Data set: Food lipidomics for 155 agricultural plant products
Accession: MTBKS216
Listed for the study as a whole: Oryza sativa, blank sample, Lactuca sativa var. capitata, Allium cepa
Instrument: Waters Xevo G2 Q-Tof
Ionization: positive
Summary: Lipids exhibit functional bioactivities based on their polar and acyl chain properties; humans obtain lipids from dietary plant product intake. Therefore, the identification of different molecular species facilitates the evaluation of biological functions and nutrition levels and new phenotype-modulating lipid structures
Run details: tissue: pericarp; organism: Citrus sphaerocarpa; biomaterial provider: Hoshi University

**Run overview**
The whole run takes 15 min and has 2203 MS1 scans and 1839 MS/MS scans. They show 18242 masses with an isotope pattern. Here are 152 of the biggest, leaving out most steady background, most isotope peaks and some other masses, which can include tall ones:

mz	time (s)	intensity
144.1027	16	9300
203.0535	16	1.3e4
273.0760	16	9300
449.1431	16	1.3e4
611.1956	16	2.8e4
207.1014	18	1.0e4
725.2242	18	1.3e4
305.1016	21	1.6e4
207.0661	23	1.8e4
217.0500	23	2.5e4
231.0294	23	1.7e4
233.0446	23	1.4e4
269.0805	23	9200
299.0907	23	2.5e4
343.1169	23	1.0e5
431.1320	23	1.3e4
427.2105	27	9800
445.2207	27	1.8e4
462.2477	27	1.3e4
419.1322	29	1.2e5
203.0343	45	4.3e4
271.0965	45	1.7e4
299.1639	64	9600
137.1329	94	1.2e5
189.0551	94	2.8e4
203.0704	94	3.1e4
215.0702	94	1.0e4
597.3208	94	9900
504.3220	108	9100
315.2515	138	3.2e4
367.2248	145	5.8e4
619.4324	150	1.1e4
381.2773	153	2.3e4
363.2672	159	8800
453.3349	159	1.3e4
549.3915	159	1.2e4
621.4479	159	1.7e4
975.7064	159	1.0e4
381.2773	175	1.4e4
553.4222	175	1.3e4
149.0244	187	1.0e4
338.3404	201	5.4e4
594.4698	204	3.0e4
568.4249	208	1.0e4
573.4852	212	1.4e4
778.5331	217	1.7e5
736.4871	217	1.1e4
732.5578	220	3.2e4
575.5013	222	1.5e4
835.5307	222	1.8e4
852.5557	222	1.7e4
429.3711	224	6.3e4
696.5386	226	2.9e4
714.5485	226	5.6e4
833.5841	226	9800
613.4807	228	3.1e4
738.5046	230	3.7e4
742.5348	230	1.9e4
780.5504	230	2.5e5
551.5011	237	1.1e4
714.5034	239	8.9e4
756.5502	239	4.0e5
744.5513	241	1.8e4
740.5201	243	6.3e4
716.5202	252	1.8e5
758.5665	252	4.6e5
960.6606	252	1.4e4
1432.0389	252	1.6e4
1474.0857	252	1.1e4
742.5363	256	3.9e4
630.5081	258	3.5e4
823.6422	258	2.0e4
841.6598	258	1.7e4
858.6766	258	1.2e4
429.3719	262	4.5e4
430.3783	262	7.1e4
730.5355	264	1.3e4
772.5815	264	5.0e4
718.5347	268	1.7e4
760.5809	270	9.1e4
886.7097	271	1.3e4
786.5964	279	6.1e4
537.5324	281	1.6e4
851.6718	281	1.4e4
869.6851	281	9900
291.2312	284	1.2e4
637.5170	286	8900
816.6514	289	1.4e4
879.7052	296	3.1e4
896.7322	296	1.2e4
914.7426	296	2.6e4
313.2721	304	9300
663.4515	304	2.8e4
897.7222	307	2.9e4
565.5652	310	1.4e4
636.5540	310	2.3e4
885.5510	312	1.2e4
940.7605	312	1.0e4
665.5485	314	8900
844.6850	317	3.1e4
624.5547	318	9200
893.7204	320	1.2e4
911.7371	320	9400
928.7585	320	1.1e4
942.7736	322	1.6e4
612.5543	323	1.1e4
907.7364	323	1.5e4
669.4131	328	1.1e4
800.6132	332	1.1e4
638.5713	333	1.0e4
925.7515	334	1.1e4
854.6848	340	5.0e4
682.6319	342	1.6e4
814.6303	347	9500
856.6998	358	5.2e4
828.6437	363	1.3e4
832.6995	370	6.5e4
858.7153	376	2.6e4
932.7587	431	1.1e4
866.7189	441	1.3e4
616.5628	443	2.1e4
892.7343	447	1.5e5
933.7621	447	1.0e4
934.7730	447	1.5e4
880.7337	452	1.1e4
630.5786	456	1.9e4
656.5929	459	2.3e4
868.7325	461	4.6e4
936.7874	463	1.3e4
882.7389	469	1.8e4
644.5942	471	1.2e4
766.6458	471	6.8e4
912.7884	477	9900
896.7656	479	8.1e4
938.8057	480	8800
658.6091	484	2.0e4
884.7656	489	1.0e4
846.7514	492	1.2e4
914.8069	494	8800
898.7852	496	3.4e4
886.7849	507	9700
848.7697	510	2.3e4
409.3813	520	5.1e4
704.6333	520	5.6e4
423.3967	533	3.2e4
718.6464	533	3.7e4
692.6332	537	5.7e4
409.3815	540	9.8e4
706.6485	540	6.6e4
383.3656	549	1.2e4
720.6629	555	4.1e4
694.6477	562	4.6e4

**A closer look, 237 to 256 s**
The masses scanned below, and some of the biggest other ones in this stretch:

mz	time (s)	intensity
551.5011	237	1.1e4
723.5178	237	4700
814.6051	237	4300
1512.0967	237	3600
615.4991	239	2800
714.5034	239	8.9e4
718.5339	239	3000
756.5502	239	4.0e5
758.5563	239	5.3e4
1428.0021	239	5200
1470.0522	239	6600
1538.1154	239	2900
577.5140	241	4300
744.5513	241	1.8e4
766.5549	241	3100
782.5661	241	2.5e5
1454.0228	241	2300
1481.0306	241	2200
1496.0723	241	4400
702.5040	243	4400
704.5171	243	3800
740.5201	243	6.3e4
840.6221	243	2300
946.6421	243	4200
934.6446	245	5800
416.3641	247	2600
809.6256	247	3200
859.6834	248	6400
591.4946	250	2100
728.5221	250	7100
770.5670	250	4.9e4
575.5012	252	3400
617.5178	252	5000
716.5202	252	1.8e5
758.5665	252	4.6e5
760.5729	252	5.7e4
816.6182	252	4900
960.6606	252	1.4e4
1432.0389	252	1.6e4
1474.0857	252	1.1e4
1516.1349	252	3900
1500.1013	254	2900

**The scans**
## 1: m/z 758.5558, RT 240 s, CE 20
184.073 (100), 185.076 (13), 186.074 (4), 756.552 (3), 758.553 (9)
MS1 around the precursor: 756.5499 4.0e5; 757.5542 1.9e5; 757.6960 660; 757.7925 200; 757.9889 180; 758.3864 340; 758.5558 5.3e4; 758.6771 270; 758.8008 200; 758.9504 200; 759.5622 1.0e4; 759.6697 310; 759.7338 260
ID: Likely the lipid PC 34:3 (C42H78NO8P, [M+H]+). The selected precursor is its M+2 isotope peak. Estimated probability 0.82.

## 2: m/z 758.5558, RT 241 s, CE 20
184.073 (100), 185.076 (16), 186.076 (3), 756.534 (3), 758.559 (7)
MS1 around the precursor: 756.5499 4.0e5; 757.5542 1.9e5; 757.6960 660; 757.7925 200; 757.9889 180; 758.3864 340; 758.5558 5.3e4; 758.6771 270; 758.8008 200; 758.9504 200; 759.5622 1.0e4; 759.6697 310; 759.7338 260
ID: Likely the lipid PC 34:3 (C42H78NO8P, [M+H]+). The selected precursor is its M+2 isotope peak. Estimated probability 0.82.

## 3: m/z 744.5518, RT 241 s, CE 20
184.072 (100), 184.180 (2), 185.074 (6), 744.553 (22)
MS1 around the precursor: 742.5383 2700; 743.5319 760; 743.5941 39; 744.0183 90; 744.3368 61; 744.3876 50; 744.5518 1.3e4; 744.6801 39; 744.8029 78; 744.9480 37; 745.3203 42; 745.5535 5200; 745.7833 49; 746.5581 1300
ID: Composition C41H79NO8P+; not identified further. Estimated probability 0.98. Likely class: Glycerophospholipids. This scan alone may not settle the call.
Peaks:
m/z 744.553 precursor
m/z 184.072 C5H15NO4P+

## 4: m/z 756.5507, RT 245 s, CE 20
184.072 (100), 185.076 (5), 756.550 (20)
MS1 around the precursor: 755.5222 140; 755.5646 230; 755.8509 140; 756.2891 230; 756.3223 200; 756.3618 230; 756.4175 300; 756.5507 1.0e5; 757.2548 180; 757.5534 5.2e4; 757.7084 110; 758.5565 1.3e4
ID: Ion C42H79NO8P+, likely [M+H]+ of C42H78NO8P; structure open. Estimated probability 0.85.
Peaks:
m/z 756.550 precursor
m/z 184.072 C5H15NO4P+

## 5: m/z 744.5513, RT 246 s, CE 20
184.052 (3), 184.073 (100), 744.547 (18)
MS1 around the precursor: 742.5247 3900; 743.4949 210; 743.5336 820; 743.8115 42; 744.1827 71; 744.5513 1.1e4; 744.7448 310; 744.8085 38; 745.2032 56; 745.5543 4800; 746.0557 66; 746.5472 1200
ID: Best ion formula, uncertain: C41H79NO8P+. Estimated probability 0.88.
Peaks:
m/z 744.547 precursor
m/z 184.073 C5H15NO4P+

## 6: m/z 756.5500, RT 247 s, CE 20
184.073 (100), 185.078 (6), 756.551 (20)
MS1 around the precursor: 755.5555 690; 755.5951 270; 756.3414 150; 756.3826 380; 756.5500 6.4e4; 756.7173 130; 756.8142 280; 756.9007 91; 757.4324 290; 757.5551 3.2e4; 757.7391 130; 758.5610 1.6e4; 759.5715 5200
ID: Ion C42H79NO8P+, likely [M+H]+ of C42H78NO8P; structure open. Estimated probability 0.81.
Peaks:
m/z 756.551 precursor
m/z 184.073 C5H15NO4P+

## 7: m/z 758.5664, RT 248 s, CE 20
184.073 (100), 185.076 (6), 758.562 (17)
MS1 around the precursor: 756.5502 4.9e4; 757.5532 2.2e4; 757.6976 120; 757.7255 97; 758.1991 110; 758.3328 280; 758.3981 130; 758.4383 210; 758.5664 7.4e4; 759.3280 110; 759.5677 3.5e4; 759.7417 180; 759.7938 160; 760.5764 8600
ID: A weak lead: PC 34:2, C42H80NO8P, [M+H]+. Estimated probability 0.54.
Peaks:
m/z 758.562 precursor
m/z 184.073 C5H15NO4P+

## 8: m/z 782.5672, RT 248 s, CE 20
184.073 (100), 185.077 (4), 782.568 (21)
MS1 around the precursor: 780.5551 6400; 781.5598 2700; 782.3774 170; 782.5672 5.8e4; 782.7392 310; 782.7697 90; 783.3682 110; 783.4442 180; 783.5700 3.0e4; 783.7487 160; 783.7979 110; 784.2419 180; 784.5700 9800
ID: Ion C44H81NO8P+, likely [M+H]+ of C44H80NO8P; structure open. Estimated probability 0.81. Likely class: Glycerophospholipids.
Peaks:
m/z 782.568 precursor
m/z 184.073 C5H15NO4P+

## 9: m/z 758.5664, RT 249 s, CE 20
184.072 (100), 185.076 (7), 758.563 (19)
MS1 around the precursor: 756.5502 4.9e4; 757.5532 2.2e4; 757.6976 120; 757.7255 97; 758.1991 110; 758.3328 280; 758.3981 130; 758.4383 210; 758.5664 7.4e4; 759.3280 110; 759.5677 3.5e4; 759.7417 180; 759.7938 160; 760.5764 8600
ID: A weak lead: PC 34:2, C42H80NO8P, [M+H]+. Estimated probability 0.54.
Peaks:
m/z 758.563 precursor
m/z 184.072 C5H15NO4P+

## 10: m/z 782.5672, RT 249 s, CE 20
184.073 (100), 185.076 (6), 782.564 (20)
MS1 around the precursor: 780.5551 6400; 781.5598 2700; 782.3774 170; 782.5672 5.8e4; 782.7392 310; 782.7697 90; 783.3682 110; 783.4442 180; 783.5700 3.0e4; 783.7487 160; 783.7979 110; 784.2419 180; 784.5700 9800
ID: Ion C44H81NO8P+, likely [M+H]+ of C44H80NO8P; structure open. Estimated probability 0.81. Likely class: Glycerophospholipids.
Peaks:
m/z 782.564 precursor
m/z 184.073 C5H15NO4P+

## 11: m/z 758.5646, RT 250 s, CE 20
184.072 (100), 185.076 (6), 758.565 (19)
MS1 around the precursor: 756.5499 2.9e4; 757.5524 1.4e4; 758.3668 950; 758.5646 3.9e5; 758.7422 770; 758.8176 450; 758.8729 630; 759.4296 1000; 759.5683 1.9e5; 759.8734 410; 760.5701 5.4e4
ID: A weak lead: PC 34:2, C42H80NO8P, [M+H]+. Estimated probability 0.54.
Peaks:
m/z 758.565 precursor
m/z 184.072 C5H15NO4P+

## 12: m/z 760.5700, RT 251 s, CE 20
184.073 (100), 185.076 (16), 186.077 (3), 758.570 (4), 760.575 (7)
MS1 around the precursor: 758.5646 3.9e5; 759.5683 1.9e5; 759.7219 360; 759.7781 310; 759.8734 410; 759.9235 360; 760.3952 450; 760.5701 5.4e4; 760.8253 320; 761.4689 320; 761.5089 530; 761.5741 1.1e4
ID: Likely the lipid PC 34:2 (C42H80NO8P, [M+H]+). The selected precursor is its M+2 isotope peak. Estimated probability 0.75.

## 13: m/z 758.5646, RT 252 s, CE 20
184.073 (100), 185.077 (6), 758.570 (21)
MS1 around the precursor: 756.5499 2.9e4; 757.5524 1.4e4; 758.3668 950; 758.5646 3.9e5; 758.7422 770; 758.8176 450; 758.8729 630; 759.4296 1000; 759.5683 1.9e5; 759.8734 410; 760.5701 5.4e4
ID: Ion C42H81NO8P+, likely [M+H]+ of C42H80NO8P; structure open. Estimated probability 0.93.
Peaks:
m/z 758.570 precursor
m/z 184.073 C5H15NO4P+

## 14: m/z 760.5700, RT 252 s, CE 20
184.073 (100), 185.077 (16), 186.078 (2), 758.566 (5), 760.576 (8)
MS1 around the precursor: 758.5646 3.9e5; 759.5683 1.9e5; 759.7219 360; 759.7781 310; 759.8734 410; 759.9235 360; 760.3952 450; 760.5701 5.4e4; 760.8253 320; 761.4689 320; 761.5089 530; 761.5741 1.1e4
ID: Likely the lipid PC 34:2 (C42H80NO8P, [M+H]+). The selected precursor is its M+2 isotope peak. Estimated probability 0.75.

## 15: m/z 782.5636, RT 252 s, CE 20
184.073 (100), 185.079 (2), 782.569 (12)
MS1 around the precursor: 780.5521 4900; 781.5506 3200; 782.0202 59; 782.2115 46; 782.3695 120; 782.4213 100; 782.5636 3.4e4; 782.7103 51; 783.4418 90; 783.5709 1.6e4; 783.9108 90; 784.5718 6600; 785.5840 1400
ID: Ion C44H81NO8P+, likely [M+H]+ of C44H80NO8P; structure open. Estimated probability 0.81.
Peaks:
m/z 782.569 precursor
m/z 184.073 C5H15NO4P+

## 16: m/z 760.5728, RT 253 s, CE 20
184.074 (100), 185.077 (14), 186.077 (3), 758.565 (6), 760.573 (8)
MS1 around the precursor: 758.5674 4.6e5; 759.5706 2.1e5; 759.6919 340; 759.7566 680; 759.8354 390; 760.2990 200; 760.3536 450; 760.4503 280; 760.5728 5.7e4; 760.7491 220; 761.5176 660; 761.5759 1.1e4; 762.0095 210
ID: Likely the lipid PC 34:2 (C42H80NO8P, [M+H]+). The selected precursor is its M+2 isotope peak. Estimated probability 0.76.

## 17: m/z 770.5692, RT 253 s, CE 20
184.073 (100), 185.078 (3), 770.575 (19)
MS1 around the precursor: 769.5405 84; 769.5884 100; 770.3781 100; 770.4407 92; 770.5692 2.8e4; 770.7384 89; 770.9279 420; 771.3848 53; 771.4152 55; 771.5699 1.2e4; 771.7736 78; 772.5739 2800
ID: Ion C43H81NO8P+, likely [M+H]+ of C43H80NO8P; structure open. Estimated probability 0.81.
Peaks:
m/z 770.575 precursor
m/z 184.073 C5H15NO4P+

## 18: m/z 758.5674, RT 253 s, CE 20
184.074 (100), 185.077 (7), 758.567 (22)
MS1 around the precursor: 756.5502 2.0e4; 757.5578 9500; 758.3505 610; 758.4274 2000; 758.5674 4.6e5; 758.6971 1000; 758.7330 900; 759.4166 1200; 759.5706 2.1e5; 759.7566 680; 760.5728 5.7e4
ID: A weak lead: PC 34:2, C42H80NO8P, [M+H]+. Estimated probability 0.54.
Peaks:
m/z 758.567 precursor
m/z 184.074 C5H15NO4P+

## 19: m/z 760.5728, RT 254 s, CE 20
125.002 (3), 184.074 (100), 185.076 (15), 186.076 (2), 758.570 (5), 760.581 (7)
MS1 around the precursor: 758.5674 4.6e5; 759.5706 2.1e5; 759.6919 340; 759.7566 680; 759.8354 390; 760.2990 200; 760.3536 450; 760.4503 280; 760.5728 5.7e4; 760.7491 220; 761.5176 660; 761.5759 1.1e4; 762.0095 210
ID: Likely the lipid PC 34:2 (C42H80NO8P, [M+H]+). The selected precursor is its M+2 isotope peak. Estimated probability 0.86.

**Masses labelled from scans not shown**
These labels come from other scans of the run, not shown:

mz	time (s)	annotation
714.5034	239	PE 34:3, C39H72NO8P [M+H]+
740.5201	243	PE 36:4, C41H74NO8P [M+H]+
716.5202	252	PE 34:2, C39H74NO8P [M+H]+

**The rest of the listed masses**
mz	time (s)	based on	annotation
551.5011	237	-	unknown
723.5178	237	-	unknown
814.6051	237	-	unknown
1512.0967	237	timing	probably [2M+H]+ of the molecule that gives 756.5502 (C42H78NO8P)
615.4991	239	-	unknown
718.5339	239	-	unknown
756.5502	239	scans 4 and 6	probably C42H78NO8P [M+H]+
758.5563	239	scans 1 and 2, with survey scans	probably an isotope peak of 756.5502
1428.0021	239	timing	probably [2M+H]+ of the molecule that gives 714.5034 (PE 34:3)
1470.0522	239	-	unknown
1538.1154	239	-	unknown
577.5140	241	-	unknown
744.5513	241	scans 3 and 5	probably C41H79NO8P+
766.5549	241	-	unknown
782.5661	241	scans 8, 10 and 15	probably C44H80NO8P [M+H]+
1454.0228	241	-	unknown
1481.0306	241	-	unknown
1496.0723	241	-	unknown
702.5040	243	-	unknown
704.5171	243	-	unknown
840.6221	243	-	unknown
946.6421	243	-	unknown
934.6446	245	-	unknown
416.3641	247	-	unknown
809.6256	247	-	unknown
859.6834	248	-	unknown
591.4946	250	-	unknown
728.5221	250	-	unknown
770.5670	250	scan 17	probably C43H80NO8P [M+H]+
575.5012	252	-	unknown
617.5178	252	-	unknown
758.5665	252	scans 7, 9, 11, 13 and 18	tentatively PC 34:2, C42H80NO8P [M+H]+
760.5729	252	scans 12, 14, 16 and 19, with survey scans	probably an isotope peak of 758.5665
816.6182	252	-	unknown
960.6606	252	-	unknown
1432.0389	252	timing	probably [2M+H]+ of the molecule that gives 716.5202 (PE 34:2)
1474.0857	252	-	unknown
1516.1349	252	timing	probably [2M+H]+ of the molecule that gives 758.5665 (tentatively PC 34:2)
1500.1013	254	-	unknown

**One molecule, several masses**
- At 239 s, 2 masses probably come from one molecule, PE 34:3 (C39H72NO8P): 714.5034 [M+H]+ and 1428.0021 [2M+H]+.
- At 239 s, 2 masses probably come from one molecule, C42H78NO8P: 756.5502 [M+H]+ and 1512.0967 [2M+H]+.
- At 252 s, 2 masses probably come from one molecule, PE 34:2 (C39H74NO8P): 716.5202 [M+H]+ and 1432.0389 [2M+H]+.
- At 252 s, 2 masses probably come from one molecule, tentatively PC 34:2 (C42H80NO8P): 758.5665 [M+H]+ and 1516.1349 [2M+H]+.